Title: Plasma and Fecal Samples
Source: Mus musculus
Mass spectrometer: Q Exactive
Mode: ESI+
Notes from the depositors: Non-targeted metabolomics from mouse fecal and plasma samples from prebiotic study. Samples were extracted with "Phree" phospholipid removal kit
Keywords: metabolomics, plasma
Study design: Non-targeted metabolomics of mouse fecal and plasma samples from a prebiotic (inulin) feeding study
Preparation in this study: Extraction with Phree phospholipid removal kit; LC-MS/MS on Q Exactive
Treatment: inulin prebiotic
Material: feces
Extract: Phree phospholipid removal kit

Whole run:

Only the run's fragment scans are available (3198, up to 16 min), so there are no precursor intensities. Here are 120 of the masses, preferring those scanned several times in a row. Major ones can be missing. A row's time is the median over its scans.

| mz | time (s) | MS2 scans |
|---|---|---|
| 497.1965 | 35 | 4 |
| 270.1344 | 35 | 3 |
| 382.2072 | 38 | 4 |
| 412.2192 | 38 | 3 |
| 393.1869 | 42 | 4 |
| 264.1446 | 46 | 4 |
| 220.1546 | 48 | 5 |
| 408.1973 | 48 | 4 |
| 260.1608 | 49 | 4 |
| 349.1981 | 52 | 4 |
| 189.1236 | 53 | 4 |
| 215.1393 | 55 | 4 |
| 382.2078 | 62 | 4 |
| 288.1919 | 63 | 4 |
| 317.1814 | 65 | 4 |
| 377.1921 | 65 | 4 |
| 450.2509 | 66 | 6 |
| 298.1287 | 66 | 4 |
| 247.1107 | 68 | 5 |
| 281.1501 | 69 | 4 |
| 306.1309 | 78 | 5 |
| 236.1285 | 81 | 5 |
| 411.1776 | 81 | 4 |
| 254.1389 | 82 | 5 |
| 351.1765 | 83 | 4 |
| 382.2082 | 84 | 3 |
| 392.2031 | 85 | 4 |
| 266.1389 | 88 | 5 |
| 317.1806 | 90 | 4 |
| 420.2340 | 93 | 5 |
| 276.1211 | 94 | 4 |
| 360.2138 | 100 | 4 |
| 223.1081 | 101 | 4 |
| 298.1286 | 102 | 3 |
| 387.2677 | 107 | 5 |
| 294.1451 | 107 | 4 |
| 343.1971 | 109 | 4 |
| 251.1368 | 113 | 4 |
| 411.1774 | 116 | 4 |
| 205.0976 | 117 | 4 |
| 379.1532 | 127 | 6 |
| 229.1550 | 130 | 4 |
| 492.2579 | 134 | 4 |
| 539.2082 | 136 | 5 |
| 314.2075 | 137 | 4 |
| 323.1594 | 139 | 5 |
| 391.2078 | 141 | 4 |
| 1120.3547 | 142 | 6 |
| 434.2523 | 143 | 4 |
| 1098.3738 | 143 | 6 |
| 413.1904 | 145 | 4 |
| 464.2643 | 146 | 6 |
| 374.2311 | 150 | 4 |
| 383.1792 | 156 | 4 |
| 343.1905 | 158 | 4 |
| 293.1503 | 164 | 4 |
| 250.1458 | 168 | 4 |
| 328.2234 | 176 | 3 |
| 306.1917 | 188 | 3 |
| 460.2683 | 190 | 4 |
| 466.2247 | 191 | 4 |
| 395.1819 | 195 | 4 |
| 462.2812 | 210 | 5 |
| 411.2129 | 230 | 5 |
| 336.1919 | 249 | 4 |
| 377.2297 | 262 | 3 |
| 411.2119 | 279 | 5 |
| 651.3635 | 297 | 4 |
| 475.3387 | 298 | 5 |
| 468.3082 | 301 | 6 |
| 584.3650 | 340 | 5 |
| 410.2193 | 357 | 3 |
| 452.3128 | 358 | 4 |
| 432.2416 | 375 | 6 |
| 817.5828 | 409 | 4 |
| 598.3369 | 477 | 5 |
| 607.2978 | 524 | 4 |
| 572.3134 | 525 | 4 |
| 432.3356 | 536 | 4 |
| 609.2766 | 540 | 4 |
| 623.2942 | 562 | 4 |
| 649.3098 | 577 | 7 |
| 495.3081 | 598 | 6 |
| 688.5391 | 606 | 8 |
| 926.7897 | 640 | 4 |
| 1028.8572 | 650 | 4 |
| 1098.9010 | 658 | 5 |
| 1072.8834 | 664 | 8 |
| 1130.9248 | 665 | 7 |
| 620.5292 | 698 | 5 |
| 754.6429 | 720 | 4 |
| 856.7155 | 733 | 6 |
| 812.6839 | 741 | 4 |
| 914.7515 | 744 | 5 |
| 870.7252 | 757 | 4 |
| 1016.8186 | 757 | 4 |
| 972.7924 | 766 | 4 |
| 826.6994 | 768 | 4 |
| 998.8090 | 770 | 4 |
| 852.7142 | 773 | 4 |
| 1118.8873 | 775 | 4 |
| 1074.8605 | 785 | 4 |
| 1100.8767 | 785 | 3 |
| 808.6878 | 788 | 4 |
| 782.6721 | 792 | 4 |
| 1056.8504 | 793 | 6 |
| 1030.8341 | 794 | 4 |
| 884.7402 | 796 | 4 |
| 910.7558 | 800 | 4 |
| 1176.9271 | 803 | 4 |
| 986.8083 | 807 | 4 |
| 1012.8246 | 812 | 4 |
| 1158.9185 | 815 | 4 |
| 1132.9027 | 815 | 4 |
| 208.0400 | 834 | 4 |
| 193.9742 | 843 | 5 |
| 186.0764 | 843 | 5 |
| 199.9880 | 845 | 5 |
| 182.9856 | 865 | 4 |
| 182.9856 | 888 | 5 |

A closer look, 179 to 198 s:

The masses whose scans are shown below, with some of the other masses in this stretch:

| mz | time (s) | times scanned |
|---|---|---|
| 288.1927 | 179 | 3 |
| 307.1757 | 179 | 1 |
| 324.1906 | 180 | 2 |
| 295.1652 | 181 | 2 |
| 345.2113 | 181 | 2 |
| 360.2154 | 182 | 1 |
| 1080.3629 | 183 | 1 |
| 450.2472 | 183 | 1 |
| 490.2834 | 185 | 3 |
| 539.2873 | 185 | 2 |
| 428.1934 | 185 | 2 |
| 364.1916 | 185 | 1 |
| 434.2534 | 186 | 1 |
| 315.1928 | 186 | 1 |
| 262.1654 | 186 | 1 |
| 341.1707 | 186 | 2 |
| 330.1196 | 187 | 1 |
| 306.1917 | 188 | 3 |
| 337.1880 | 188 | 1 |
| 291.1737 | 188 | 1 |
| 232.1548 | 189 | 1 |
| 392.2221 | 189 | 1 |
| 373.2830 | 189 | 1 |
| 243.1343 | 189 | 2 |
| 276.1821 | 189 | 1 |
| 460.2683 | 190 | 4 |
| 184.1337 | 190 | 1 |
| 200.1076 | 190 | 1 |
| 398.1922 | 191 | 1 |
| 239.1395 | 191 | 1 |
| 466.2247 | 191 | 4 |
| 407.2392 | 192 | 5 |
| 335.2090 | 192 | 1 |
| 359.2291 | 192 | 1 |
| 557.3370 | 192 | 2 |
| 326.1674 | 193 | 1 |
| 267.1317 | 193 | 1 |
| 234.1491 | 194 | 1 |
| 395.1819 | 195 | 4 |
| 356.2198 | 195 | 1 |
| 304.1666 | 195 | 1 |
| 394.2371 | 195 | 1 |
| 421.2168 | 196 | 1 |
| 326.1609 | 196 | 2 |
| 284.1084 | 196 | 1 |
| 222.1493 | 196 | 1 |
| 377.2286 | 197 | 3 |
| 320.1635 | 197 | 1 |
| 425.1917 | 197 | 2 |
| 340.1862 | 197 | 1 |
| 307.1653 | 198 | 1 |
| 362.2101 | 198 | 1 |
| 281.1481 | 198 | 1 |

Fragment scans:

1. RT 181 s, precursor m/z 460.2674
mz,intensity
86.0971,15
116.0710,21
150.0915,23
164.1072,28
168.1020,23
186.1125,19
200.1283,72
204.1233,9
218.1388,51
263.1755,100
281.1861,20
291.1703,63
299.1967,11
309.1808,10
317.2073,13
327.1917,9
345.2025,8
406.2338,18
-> Low-mass fragments fit 164.1072 C10H14NO+, 150.0915 C9H12NO+, 116.0710 C5H10NO2+, 86.0971 C5H12N+. Possible markers: 86.0971 (leucine or isoleucine immonium).

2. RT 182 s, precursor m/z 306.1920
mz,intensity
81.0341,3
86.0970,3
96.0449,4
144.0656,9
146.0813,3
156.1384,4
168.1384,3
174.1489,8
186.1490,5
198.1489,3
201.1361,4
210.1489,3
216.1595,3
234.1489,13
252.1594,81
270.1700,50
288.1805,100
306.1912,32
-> Assigned product ions: 288.1805 C14H26NO5+, 252.1594 C14H22NO3+. Likely formula C14H27NO6 ([M+H]+, ion C14H28NO6+).

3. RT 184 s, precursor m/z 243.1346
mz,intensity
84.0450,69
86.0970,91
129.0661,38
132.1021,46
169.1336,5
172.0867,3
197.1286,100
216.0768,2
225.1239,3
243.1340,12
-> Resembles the [M+H]+ spectrum of Pyroglutamylvaline (CC(C)C(NC(=O)C1CCC(=O)N1)C(=O)O, m/z 229.1183); the precursor differs by +CH2. 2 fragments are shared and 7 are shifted. Formula C11H18N2O4, [M+H]+. Probably one more CH2 (methylated form or homolog); the site is not known. Treat the relationship as a lead only.

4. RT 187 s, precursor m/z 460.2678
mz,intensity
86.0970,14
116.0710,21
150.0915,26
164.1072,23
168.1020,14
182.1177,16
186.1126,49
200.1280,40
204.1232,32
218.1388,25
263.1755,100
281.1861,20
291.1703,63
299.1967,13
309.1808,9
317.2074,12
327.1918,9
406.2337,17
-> Low-mass fragments fit 164.1072 C10H14NO+, 150.0915 C9H12NO+, 116.0710 C5H10NO2+, 86.0970 C5H12N+.

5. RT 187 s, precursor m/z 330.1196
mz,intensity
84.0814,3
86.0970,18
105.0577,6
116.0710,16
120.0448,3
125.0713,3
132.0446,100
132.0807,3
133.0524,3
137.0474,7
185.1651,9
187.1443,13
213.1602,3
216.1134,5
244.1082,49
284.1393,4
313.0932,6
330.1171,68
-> Low-mass fragments fit 116.0710 C5H10NO2+, 86.0970 C5H12N+. Possible markers: 86.0970 (leucine or isoleucine immonium).

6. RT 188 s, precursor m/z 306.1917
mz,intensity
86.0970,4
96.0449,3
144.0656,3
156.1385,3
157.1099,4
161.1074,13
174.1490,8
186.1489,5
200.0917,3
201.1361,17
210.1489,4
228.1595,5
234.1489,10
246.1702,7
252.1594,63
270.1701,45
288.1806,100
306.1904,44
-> Fragments: 288.1806 C14H26NO5+, 270.1701 C14H24NO4+, 252.1594 C14H22NO3+. Likely formula C14H27NO6 ([M+H]+, ion C14H28NO6+).

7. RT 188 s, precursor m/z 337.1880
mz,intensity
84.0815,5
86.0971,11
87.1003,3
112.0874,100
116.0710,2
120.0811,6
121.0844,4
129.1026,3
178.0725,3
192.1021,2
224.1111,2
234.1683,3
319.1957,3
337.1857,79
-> Candidate ion formulas, none certain: C16H25N4O4+, score 0.59. If right, neutral C16H24N4O4, [M+H]+. Under C16H25N4O4+: fragments: 120.0811 C8H10N+, 112.0874 C5H10N3+, 86.0971 C5H12N+, 84.0815 C5H10N+.

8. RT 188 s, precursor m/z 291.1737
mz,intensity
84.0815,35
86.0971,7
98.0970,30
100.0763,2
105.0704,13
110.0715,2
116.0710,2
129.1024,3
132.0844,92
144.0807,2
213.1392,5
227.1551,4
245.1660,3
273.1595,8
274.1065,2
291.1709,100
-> Peaks explained: 132.0844 C6H14NS+, 98.0970 C6H12N+, 86.0971 C5H12N+, 84.0815 C5H10N+. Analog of Met-Leu (CSCCC(N)C(=O)NC(CC(C)C)C(=O)O); mass difference +28.0313, +C2H4. 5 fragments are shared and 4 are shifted. Formula C13H26N2O3S, [M+H]+. The link is tentative.

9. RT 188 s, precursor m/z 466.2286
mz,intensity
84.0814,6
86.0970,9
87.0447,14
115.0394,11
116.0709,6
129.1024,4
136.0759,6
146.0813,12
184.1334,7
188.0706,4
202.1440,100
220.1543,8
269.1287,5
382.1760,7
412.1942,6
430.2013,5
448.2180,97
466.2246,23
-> Mass differences fit H2O to 448.2180. Low-mass fragments fit 146.0813 C6H12NO3+, 136.0759 C8H10NO+, 115.0394 C5H7O3+, 87.0447 C4H7O2+, 86.0970 C5H12N+.

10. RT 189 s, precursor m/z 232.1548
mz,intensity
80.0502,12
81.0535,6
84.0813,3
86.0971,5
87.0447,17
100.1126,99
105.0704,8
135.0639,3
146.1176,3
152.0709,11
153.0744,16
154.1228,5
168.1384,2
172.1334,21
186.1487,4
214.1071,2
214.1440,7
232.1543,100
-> Ion formula C11H22NO4+; adduct and structure open. Likely class: Carboxylic acids and derivatives.

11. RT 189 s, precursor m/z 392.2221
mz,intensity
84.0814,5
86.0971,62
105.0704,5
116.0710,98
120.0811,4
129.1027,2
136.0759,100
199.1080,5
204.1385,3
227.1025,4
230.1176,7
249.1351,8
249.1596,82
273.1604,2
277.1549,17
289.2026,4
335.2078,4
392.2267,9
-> Low-mass fragments fit 136.0759 C8H10NO+, 116.0710 C5H10NO2+, 86.0971 C5H12N+. Possible markers: 136.0759 (tyrosine immonium), 86.0971 (leucine or isoleucine immonium). Candidate ion formulas, none certain: C17H34N3O5S+, score 0.11.

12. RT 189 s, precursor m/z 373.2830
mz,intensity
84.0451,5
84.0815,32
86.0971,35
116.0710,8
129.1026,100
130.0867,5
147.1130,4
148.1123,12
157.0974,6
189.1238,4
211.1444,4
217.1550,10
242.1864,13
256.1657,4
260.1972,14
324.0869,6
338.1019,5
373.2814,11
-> Assigned ions: 129.1026 C6H13N2O+, 86.0971 C5H12N+, 84.0815 C5H10N+. [M+H]+ of C18H36N4O4; a weak lead is Lys-Ile-Leu, CCC(C)C(NC(=O)C(N)CCCCN)C(=O)NC(CC(C)C)C(=O)O or something close to it. Likely class: Polypeptides.

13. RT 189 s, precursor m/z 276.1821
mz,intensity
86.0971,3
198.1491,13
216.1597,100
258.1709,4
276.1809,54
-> Fragments: 216.1597 C11H22NO3+, 198.1491 C11H20NO2+. Likely formula C13H25NO5 ([M+H]+, ion C13H26NO5+).

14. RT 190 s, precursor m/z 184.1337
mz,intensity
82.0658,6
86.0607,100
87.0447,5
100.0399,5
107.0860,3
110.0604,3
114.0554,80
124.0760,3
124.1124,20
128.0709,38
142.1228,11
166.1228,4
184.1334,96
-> Fragment formulas: 128.0709 C6H10NO2+, 124.1124 C8H14N+, 114.0554 C5H8NO2+, 86.0607 C4H8NO+. Ion formula C10H18NO2+; adduct and structure open.

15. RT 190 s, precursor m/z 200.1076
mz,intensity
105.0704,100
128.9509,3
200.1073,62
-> Ion formula C13H14NO+; adduct and structure open.

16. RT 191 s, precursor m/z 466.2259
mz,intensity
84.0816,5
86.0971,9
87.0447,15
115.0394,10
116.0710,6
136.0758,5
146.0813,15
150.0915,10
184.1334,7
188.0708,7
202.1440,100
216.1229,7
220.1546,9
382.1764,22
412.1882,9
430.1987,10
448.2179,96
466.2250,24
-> Low-mass fragments fit 150.0915 C9H12NO+, 146.0813 C6H12NO3+, 115.0394 C5H7O3+, 87.0447 C4H7O2+, 86.0971 C5H12N+.

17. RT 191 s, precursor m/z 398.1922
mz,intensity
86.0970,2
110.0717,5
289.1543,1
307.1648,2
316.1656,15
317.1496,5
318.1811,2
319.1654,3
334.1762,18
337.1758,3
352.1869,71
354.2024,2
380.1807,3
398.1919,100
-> Tentative composition C18H28N3O7+.

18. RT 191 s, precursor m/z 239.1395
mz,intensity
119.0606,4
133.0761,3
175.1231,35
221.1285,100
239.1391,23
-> Fragments: 221.1285 C12H17N2O2+, 175.1231 C11H15N2+. Likely formula C12H18N2O3 ([M+H]+, ion C12H19N2O3+).

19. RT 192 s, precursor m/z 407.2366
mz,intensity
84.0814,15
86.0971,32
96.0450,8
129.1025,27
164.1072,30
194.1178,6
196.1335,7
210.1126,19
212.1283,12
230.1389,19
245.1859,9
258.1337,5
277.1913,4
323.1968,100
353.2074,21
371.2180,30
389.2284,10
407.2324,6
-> Low-mass fragments fit 164.1072 C10H14NO+, 129.1025 C6H13N2O+, 96.0450 C5H6NO+, 86.0971 C5H12N+, 84.0814 C5H10N+. Possible markers: 86.0971 (leucine or isoleucine immonium), 84.0814 (lysine or pipecolate immonium).

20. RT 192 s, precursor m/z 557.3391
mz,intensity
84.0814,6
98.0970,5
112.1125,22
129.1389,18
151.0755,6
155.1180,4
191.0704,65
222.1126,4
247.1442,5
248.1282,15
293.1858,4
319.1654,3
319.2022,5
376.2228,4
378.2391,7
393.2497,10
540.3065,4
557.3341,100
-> Low-mass fragments fit 155.1180 C8H15N2O+, 129.1389 C7H17N2+, 112.1125 C7H14N+, 98.0970 C6H12N+, 84.0814 C5H10N+.

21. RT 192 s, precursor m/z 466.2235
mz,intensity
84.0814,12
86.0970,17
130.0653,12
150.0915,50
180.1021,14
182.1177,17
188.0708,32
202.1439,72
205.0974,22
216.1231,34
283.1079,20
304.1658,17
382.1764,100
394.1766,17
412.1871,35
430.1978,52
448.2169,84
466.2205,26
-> Low-mass fragments fit 150.0915 C9H12NO+, 130.0653 C9H8N+, 86.0970 C5H12N+, 84.0814 C5H10N+. Possible markers: 86.0970 (leucine or isoleucine immonium).

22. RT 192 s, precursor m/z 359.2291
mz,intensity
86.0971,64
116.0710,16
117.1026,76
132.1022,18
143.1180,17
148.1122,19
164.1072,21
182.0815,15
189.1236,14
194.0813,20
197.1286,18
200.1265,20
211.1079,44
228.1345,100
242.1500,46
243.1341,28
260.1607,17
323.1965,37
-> Assigned product ions: 228.1345 C10H18N3O3+, 117.1026 C5H13N2O+. Likely formula C16H30N4O5 ([M+H]+, ion C16H31N4O5+).
Possible structures for C16H30N4O5 [M+H]+ (probability): Val-Gln-Ile, CCC(C)C(NC(=O)C(CCC(N)=O)NC(=O)C(N)C(C)C)C(=O)O 9%; Val-Gln-Leu, CC(C)CC(NC(=O)C(CCC(N)=O)NC(=O)C(N)C(C)C)C(=O)O 7%; none of these 84%

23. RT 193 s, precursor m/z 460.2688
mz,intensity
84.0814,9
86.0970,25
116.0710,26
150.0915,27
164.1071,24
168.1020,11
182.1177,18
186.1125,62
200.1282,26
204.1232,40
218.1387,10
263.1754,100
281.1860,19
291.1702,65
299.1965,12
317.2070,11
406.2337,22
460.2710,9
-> Tentative composition C26H38NO6+. The call may need more than this one scan.
Possible structures (probability): CC(=O)OC(C)C=CC(=O)NC1CC(C)C(CC=C(C)C=CC2OCCC3(CO3)C2O)OC1C as [M+H-H2O]+ 10%; Spliceostatin E, CC(=O)OC(C)C=CC(=O)NC1CC(C)C(CC=C(C)C=CC2CC(C)=CC(=O)O2)OC1C as [M+H]+ 6%; none of these 84%

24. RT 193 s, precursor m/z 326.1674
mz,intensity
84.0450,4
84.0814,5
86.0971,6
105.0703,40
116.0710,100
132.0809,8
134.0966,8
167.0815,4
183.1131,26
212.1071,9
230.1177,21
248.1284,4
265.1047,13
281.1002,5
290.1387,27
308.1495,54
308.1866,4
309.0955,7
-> Low-mass fragments fit 134.0966 C9H12N+, 132.0809 C9H10N+, 116.0710 C5H10NO2+, 105.0703 C8H9+, 86.0971 C5H12N+.

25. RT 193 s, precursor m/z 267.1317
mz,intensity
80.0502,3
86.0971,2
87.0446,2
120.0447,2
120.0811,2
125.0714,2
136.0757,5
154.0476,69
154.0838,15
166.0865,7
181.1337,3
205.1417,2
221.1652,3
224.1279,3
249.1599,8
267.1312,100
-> Fragment formulas: 166.0865 C9H12NO2+, 154.0838 C6H13NNaO2+, 154.0476 C5H9NNaO3+, 136.0757 C8H10NO+. Likely formula C11H20N2O4 ([M+Na]+, ion C11H20N2NaO4+). Likely class: Carboxylic acids and derivatives.

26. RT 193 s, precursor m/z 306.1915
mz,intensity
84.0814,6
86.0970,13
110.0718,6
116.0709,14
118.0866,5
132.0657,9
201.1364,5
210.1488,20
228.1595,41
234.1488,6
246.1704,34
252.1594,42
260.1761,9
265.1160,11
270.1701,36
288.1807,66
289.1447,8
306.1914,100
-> Assigned ions: 288.1807 C14H26NO5+, 252.1594 C14H22NO3+, 228.1595 C12H22NO3+. Tentative composition C14H28NO6+.

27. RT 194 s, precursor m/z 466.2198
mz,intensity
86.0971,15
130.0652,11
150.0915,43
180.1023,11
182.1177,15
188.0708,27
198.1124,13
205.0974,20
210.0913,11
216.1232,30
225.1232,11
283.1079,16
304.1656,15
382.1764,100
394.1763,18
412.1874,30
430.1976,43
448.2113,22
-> Assigned product ions: 430.1976 C22H28N3O6+, 382.1764 C21H24N3O4+, 216.1232 C10H18NO4+, 150.0915 C9H12NO+. Likely formula C22H31N3O8 ([M+H]+, ion C22H32N3O8+). Likely class: Carboxylic acids and derivatives.
Possible structures for C22H31N3O8 [M+H]+ (probability): CC(C)C(NCC(=O)C(O)C(O)C(O)CO)C(=O)NC(Cc1c[nH]c2ccccc12)C(=O)O (in silico) 8%; CC(C)C(NCC1(O)OC(CO)C(O)C1O)C(=O)NC(Cc1c[nH]c2ccccc12)C(=O)O (in silico) 5%; none of these 87%

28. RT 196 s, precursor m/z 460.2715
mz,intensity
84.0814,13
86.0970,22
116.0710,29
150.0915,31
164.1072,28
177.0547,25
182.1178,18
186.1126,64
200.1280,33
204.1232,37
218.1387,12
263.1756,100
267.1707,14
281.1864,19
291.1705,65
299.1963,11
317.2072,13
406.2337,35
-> Low-mass fragments fit 164.1072 C10H14NO+, 150.0915 C9H12NO+, 116.0710 C5H10NO2+, 86.0970 C5H12N+, 84.0814 C5H10N+. Possible markers: 86.0970 (leucine or isoleucine immonium).

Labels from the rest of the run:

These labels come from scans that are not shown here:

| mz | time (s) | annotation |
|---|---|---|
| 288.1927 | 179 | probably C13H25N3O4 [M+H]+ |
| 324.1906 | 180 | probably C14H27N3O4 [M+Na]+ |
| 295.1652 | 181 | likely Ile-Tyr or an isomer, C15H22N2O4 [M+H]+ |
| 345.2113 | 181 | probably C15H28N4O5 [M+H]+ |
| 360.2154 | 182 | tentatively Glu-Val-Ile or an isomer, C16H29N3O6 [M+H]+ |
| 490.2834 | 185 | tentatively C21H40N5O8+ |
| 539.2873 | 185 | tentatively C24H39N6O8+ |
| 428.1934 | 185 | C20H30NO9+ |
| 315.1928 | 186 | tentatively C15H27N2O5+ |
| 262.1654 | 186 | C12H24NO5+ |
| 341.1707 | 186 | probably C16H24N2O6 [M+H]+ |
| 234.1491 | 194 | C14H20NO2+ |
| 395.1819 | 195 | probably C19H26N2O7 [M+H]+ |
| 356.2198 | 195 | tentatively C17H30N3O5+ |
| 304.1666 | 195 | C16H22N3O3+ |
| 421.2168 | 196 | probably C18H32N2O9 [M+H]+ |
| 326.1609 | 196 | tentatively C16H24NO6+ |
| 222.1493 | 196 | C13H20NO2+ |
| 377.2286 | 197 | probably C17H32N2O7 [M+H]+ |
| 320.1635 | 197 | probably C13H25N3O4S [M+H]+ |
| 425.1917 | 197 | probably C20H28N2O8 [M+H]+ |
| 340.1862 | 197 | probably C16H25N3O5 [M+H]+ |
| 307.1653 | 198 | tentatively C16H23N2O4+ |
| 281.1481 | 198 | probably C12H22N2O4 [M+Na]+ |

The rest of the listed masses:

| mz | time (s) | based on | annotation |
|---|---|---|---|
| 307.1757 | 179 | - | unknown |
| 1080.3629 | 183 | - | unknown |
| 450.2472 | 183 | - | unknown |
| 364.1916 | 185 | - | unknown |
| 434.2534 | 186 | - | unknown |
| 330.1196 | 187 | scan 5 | unknown |
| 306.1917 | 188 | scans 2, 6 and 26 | probably C14H27NO6 [M+H]+ |
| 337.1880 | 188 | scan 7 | unknown |
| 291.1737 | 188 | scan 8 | probably C13H26N2O3S [M+H]+ |
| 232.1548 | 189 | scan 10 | C11H22NO4+ |
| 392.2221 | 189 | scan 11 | unknown |
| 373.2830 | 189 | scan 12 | tentatively Lys-Ile-Leu or an isomer, C18H36N4O4 [M+H]+ |
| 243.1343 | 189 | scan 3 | probably C11H18N2O4 [M+H]+ |
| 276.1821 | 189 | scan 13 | probably C13H25NO5 [M+H]+ |
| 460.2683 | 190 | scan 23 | tentatively C26H38NO6+ |
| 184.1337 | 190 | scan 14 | C10H18NO2+ |
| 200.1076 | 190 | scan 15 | C13H14NO+ |
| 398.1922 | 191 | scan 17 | tentatively C18H28N3O7+ |
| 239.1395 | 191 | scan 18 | probably C12H18N2O3 [M+H]+ |
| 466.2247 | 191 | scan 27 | probably C22H31N3O8 [M+H]+ |
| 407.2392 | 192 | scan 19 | unknown |
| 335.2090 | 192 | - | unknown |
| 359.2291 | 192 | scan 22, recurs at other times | probably C16H30N4O5 [M+H]+ (perhaps background, or a peak's tail) |
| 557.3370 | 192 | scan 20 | unknown |
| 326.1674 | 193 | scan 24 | unknown |
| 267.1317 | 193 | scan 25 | probably C11H20N2O4 [M+Na]+ |
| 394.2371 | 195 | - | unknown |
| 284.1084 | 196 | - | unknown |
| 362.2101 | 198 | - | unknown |